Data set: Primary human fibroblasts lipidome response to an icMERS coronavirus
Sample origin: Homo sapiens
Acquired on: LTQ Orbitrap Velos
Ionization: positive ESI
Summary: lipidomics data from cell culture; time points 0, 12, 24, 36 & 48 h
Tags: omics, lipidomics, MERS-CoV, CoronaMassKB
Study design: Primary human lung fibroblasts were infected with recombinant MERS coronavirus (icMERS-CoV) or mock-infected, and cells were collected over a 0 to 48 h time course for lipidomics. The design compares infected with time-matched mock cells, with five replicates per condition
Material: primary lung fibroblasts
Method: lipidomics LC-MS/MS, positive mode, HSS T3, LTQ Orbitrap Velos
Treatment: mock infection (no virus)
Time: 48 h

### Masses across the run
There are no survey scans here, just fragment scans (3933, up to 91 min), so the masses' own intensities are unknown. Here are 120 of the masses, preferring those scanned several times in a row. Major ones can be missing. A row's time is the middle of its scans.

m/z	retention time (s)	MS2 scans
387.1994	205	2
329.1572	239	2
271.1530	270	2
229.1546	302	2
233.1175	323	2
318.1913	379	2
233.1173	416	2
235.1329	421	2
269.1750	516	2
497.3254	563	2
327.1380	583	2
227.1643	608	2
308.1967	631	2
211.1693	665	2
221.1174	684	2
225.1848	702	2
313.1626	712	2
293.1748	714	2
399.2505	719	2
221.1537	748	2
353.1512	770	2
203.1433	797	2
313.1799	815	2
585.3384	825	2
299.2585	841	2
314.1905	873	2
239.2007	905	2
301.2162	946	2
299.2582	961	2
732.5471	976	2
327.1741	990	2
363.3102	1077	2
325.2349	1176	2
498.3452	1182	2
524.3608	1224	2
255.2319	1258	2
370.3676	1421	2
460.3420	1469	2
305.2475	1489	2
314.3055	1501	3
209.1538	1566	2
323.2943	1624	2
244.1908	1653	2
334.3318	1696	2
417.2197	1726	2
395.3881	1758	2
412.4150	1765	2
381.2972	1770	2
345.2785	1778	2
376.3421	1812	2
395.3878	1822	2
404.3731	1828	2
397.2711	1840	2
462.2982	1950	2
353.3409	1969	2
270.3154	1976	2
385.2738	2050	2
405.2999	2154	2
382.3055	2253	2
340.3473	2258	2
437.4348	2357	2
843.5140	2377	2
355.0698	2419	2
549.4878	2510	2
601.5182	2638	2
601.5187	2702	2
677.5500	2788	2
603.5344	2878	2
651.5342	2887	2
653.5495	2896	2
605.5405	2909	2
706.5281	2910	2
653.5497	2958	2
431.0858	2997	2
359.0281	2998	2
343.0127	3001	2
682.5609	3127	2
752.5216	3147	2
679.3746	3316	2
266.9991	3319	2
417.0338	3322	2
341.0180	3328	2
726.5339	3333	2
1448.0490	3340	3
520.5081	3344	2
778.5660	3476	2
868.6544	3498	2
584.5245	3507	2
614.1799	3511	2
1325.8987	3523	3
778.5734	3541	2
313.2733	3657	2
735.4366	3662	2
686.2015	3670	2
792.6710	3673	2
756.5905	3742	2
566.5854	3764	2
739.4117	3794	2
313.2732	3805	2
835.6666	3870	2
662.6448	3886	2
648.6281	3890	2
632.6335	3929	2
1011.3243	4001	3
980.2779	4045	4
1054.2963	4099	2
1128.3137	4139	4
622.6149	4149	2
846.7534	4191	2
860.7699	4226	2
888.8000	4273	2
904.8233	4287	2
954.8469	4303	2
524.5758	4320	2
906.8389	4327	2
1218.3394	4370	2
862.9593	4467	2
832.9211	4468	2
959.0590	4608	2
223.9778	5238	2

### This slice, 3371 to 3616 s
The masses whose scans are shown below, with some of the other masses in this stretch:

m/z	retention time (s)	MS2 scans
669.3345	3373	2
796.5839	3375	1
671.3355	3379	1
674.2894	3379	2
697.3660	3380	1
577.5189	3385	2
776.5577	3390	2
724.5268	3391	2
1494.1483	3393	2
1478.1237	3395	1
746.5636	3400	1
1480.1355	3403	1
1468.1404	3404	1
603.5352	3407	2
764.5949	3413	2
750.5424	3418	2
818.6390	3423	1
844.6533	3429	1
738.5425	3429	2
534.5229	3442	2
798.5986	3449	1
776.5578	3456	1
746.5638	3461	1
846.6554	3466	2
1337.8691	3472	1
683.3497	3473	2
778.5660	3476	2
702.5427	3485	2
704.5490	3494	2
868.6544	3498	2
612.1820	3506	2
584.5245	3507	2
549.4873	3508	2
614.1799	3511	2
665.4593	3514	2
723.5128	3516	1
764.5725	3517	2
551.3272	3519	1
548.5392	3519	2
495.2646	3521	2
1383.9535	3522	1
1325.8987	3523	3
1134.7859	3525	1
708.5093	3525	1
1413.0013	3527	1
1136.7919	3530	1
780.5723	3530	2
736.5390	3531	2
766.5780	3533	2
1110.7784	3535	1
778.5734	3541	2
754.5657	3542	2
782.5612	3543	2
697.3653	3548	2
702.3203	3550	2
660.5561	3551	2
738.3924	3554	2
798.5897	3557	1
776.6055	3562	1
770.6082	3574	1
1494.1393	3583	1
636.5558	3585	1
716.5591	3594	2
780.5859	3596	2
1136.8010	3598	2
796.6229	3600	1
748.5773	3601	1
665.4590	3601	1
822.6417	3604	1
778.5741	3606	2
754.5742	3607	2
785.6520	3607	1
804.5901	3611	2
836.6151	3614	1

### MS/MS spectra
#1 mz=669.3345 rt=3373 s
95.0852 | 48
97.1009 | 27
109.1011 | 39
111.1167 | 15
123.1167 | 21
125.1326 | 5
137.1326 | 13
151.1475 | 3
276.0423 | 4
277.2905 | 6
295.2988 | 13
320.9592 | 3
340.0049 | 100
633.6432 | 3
Low-mass fragments fit 137.1326 C10H17+, 125.1326 C9H17+, 123.1167 C9H15+, 111.1167 C8H15+, 109.1011 C8H13+, 97.1009 C7H13+, 95.0852 C7H11+.

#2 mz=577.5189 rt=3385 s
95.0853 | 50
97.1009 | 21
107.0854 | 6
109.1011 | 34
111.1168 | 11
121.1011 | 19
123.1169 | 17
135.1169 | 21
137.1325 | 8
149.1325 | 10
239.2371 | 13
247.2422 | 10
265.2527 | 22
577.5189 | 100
Composition C37H69O4+; not identified further. Estimated probability 1.00. Class: Glycerolipids.
Peaks: 577.5189 C37H69O4+ precursor; 265.2527 C18H33O+; 247.2422 C18H31+; 239.2371 C16H31O+; 149.1325 C11H17+; 137.1325 C10H17+; 135.1169 C10H15+; 123.1169 C9H15+; 121.1011 C9H13+; 111.1168 C8H15+; 109.1011 C8H13+; 107.0854 C8H11+; 97.1009 C7H13+; 95.0853 C7H11+

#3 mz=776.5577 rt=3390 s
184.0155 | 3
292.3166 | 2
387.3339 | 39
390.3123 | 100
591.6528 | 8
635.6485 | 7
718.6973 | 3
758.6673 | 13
Composition C45H79NO7P+; not identified further. Estimated probability 0.98. Class: Glycerophospholipids. This scan alone may not settle the call.
Peaks: 390.3123 C21H45NO3P+

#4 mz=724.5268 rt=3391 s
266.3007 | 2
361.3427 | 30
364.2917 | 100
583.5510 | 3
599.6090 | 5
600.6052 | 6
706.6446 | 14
Composition C41H75NO7P+; not identified further. This scan alone may not settle the call.

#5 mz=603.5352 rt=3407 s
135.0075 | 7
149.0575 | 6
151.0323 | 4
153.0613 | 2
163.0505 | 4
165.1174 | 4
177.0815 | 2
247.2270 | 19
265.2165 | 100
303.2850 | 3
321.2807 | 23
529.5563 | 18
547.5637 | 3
Ion C39H71O4+, likely [M+H-H2O]+ of C39H72O5; structure open. Estimated probability 0.90. Class: Glycerolipids. This scan alone may not settle the call.
Peaks: 265.2165 C17H29O2+; 247.2270 C14H31O3+

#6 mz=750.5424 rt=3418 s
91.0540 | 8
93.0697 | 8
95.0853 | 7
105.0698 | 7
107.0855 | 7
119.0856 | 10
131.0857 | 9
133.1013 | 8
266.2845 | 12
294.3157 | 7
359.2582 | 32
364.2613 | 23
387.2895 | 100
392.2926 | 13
Composition C43H77NO7P+; not identified further. Estimated probability 1.00. Class: Glycerophospholipids.
Peaks: 392.2926 C20H43NO4P+; 387.2895 C25H39O3+; 364.2613 C18H39NO4P+; 359.2582 C23H35O3+; 294.3157 C20H40N+; 266.2845 C18H36N+; 133.1013 C10H13+; 131.0857 C10H11+; 119.0856 C9H11+; 107.0855 C8H11+; 105.0698 C8H9+; 95.0853 C7H11+; 93.0697 C7H9+; 91.0540 C7H7+

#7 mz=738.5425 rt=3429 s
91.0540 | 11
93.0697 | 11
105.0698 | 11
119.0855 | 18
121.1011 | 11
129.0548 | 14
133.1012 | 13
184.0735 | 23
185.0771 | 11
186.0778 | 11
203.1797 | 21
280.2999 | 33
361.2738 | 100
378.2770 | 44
Composition C42H77NO7P+; not identified further. Estimated probability 1.00. Class: Glycerophospholipids.
Peaks: 378.2770 C19H41NO4P+; 361.2738 C23H37O3+; 280.2999 C19H38N+; 203.1797 C15H23+; 184.0735 C5H15NO4P+; 133.1012 C10H13+; 129.0548 C6H9O3+; 121.1011 C9H13+; 119.0855 C9H11+; 105.0698 C8H9+; 93.0697 C7H9+; 91.0540 C7H7+

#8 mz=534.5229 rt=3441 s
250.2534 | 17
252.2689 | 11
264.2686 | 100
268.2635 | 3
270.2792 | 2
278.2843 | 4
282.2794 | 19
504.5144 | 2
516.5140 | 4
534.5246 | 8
Lipid: Cer 18:1;O2/17:0 (C35H69NO3, [M+H-H2O]+). Double-bond positions are not determined.
Peaks: 534.5246 C35H68NO2+ precursor; 282.2794 C18H36NO+; 264.2686 C18H34N+; 252.2689 C17H34N+; 250.2534 C17H32N+

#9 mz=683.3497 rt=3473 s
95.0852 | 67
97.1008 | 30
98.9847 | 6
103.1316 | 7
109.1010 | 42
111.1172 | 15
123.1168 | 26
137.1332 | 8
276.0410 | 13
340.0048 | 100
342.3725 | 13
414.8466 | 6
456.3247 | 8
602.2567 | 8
Low-mass fragments fit 123.1168 C9H15+, 111.1172 C8H15+, 109.1010 C8H13+, 97.1008 C7H13+, 95.0852 C7H11+.

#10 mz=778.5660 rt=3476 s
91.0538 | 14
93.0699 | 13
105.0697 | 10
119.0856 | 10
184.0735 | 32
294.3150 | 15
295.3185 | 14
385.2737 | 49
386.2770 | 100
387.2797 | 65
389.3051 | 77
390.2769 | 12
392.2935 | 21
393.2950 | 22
Low-mass fragments fit 119.0856 C9H11+, 105.0697 C8H9+, 93.0699 C7H9+, 91.0538 C7H7+.

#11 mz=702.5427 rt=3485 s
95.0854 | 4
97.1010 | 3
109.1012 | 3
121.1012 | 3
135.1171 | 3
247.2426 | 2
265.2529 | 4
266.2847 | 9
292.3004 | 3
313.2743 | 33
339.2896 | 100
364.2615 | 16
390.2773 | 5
Composition C39H77NO7P+; not identified further. Estimated probability 0.99.
Peaks: 390.2773 C20H41NO4P+; 364.2615 C18H39NO4P+; 339.2896 C21H39O3+; 313.2743 C19H37O3+; 266.2847 C18H36N+; 95.0854 C7H11+

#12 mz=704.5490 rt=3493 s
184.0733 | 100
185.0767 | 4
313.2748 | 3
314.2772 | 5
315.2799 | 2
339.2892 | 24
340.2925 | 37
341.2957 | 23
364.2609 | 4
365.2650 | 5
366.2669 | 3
Likely the lipid PE O-34:2 (C39H76NO7P, [M+H]+). What was isolated is the M+2 isotope of that ion. Estimated probability 0.71.

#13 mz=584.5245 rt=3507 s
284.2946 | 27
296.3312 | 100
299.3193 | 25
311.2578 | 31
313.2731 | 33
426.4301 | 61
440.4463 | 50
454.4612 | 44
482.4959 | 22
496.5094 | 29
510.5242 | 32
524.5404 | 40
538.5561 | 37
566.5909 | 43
Composition C35H70NO5+; not identified further. Estimated probability 0.99. Class: Glycerolipids.
Peaks: 510.5242 C33H68NO2+; 496.5094 C32H66NO2+; 454.4612 C29H60NO2+; 440.4463 C28H58NO2+; 426.4301 C27H56NO2+; 313.2731 C19H37O3+; 311.2578 C19H35O3+; 296.3312 C20H42N+; 284.2946 C18H38NO+

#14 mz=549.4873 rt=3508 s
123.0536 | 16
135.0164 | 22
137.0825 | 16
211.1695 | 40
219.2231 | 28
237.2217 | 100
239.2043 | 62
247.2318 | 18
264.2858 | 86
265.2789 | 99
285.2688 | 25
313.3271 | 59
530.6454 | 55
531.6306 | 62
Best ion formula, uncertain: C35H65O4+.

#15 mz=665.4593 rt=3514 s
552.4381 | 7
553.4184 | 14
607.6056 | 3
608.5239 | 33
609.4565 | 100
Best ion formula, uncertain: C42H64O4P+. What was isolated is the M+2 isotope of that ion.

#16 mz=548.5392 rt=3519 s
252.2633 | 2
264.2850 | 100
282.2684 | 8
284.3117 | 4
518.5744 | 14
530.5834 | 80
Composition C36H70NO2+; not identified further. This scan alone may not settle the call. Much of the strong signal is not assigned to this ion.

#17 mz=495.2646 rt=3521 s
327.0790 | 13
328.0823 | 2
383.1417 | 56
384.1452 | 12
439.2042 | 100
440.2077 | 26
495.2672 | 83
Composition C30H40O4P+; not identified further. Estimated probability 1.00. Class: Organic phosphoric acids and derivatives.
Peaks: 495.2672 C30H40O4P+ precursor; 439.2042 C26H32O4P+; 383.1417 C22H24O4P+; 327.0790 C18H16O4P+

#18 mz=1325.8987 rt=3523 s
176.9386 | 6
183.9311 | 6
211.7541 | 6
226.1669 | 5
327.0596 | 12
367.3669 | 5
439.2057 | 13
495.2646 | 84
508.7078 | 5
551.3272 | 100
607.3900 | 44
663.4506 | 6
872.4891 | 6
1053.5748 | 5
Composition C84H127O8P2+; not identified further. This ion alone may not settle the call. Much of the strong signal is not assigned to this ion.

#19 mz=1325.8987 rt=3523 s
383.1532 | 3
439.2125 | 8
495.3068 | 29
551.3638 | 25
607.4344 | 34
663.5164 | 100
Best ion formula, uncertain: C84H127O8P2+. This ion alone may not settle the call. Much of the strong signal is not assigned to this ion.

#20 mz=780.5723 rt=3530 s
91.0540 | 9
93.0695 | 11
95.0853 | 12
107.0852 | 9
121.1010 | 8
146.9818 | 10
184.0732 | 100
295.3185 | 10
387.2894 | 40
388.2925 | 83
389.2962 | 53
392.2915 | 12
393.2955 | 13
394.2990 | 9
Low-mass fragments fit 121.1010 C9H13+, 107.0852 C8H11+, 95.0853 C7H11+, 93.0695 C7H9+, 91.0540 C7H7+.

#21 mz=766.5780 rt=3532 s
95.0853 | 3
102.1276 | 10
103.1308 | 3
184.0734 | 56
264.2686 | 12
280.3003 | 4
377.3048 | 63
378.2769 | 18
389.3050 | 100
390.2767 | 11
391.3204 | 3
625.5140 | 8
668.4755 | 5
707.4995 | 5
Composition C44H81NO7P+; not identified further. Estimated probability 0.99. Class: Glycerophospholipids.
Peaks: 707.4995 C41H72O7P+; 625.5140 C34H74O7P+; 390.2767 C20H41NO4P+; 389.3050 C25H41O3+; 378.2769 C19H41NO4P+; 377.3048 C24H41O3+; 264.2686 C18H34N+; 184.0734 C5H15NO4P+; 102.1276 C6H16N+

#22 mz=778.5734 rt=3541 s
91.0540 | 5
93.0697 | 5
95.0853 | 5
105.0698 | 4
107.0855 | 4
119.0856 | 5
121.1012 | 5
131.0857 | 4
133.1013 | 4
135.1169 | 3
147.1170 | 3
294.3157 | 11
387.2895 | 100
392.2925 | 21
Composition C45H81NO7P+; not identified further. Estimated probability 1.00. Class: Glycerophospholipids.
Peaks: 392.2925 C20H43NO4P+; 387.2895 C25H39O3+; 294.3157 C20H40N+; 133.1013 C10H13+; 121.1012 C9H13+; 119.0856 C9H11+; 107.0855 C8H11+; 95.0853 C7H11+; 93.0697 C7H9+; 91.0540 C7H7+

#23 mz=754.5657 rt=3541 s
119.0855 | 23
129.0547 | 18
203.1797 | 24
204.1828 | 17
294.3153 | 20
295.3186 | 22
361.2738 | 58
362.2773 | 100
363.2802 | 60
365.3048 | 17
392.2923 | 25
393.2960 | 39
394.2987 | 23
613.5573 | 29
Low-mass fragments fit 129.0547 C6H9O3+, 119.0855 C9H11+.

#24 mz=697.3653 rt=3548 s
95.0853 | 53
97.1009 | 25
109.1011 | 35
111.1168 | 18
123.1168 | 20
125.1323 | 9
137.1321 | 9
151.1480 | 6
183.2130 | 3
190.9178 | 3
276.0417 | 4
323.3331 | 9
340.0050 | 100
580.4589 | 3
Low-mass fragments fit 151.1480 C11H19+, 137.1321 C10H17+, 125.1323 C9H17+, 123.1168 C9H15+, 111.1168 C8H15+, 109.1011 C8H13+, 97.1009 C7H13+, 95.0853 C7H11+.

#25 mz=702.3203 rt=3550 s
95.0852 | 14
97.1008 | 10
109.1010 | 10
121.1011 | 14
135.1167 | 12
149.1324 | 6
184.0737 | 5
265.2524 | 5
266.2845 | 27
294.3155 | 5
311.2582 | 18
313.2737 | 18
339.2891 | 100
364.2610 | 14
Low-mass fragments fit 149.1324 C11H17+, 135.1167 C10H15+, 121.1011 C9H13+, 109.1010 C8H13+, 97.1008 C7H13+, 95.0852 C7H11+. Ranked ion formulas (unconfirmed): C29H52NO18+ 0.13.

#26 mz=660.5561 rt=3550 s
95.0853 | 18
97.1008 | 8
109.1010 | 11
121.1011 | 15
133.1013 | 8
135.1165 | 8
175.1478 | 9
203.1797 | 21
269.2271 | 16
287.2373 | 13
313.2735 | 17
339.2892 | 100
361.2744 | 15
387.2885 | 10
Best ion formula, uncertain: C41H74NO5+.
Peaks: 387.2885 C25H39O3+; 361.2744 C23H37O3+; 339.2892 C21H39O3+; 313.2735 C19H37O3+; 287.2373 C20H31O+; 269.2271 C20H29+; 203.1797 C15H23+; 175.1478 C13H19+; 135.1165 C10H15+; 133.1013 C10H13+; 121.1011 C9H13+; 109.1010 C8H13+; 97.1008 C7H13+; 95.0853 C7H11+

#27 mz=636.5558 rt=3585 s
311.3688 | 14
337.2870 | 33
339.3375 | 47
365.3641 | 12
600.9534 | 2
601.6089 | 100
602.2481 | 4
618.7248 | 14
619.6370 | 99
Composition C39H74NO5+; not identified further. This scan alone may not settle the call. Much of the strong signal is not assigned to this ion.

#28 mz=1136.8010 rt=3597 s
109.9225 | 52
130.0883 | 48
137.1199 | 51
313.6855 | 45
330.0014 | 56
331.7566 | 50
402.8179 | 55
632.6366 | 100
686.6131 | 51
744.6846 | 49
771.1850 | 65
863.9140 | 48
Best ion formula, uncertain: C60H114NO18+. This scan alone may not settle the call.

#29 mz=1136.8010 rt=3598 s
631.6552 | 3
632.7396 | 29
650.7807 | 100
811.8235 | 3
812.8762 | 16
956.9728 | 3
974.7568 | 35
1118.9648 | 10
Best ion formula, uncertain: C60H114NO18+. This scan alone may not settle the call.

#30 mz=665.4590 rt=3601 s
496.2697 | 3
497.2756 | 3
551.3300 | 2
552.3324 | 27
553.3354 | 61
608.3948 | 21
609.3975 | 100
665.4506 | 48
Best ion formula, uncertain: C42H64O4P+. What was isolated is the M+2 isotope of that ion.

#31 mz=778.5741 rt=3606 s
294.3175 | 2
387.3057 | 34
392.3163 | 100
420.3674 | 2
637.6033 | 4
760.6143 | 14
Best ion formula, uncertain: C45H81NO7P+. Estimated probability 0.61.
Peaks: 392.3163 C24H42NO3+; 387.3057 C29H39+

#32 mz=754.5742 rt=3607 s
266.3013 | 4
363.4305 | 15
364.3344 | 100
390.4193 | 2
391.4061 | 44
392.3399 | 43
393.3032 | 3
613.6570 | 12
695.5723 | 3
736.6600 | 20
Composition C43H81NO7P+; not identified further. Estimated probability 0.98. Class: Glycerophospholipids. This scan alone may not settle the call.

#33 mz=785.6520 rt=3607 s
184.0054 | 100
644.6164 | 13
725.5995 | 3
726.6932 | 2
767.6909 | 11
Best ion formula, uncertain: C45H90N2O6P+.

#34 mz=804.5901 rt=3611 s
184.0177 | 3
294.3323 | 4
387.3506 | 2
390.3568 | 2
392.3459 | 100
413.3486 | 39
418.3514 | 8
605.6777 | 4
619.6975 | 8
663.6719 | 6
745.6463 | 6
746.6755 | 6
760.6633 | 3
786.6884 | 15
Best ion formula, uncertain: C47H83NO7P+.

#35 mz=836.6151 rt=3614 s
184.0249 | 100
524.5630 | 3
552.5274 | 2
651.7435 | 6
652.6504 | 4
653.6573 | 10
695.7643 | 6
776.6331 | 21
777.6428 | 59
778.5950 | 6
Likely the lipid PC 40:5 (C48H86NO8P, [M+H]+). Estimated probability 0.77.
Peaks: 653.6573 C46H85O+; 184.0249 C7H6NO5+

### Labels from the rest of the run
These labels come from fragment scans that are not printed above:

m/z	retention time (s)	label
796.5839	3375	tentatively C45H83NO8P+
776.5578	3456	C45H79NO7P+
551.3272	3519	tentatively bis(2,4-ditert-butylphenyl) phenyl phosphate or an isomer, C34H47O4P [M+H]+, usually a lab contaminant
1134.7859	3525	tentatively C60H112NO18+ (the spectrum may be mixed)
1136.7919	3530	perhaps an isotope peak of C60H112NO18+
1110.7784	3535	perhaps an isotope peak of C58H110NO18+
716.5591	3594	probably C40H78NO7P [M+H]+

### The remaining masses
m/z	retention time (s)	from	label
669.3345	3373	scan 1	no label
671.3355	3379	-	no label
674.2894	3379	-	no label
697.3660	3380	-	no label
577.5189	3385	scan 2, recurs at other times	C37H69O4+ (perhaps background, or a peak's tail)
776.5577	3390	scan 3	probably C45H79NO7P+
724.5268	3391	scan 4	probably C41H75NO7P+
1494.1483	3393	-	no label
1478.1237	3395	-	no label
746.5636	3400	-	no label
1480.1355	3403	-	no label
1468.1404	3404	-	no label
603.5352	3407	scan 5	probably C39H72O5 [M+H-H2O]+
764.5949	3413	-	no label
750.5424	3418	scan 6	C43H77NO7P+
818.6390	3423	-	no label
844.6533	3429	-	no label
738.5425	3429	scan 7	C42H77NO7P+
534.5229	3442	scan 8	Cer 18:1;O2/17:0, C35H69NO3 [M+H-H2O]+
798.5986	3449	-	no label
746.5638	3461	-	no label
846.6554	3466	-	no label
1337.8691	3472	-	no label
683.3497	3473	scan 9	no label
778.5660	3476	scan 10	no label
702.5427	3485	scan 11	C39H77NO7P+
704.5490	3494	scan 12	perhaps an isotope peak of C39H77NO7P+
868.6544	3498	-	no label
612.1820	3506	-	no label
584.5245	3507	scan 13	C35H70NO5+
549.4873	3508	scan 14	tentatively C35H65O4+
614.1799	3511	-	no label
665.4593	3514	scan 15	perhaps an isotope peak of C42H64O4P+
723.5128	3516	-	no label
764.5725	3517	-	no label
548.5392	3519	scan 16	probably C36H70NO2+ (the spectrum may be mixed)
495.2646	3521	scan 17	C30H40O4P+
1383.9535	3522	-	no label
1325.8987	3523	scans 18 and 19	probably C84H127O8P2+ (the spectrum may be mixed)
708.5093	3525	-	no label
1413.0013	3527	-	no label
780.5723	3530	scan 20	no label
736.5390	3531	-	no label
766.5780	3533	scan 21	C44H81NO7P+
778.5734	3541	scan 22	C45H81NO7P+
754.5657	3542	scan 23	no label
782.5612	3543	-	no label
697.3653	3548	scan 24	no label
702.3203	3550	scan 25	no label
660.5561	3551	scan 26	tentatively C41H74NO5+
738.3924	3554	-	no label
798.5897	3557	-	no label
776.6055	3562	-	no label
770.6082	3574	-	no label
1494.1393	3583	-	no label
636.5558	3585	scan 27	probably C39H74NO5+ (the spectrum may be mixed)
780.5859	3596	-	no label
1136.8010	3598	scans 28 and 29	tentatively C60H114NO18+
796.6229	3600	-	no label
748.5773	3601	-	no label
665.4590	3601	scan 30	perhaps an isotope peak of C42H64O4P+
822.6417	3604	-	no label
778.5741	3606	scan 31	tentatively C45H81NO7P+
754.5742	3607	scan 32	probably C43H81NO7P+
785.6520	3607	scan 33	tentatively C45H90N2O6P+
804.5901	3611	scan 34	tentatively C47H83NO7P+
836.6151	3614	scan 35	likely PC 40:5, C48H86NO8P [M+H]+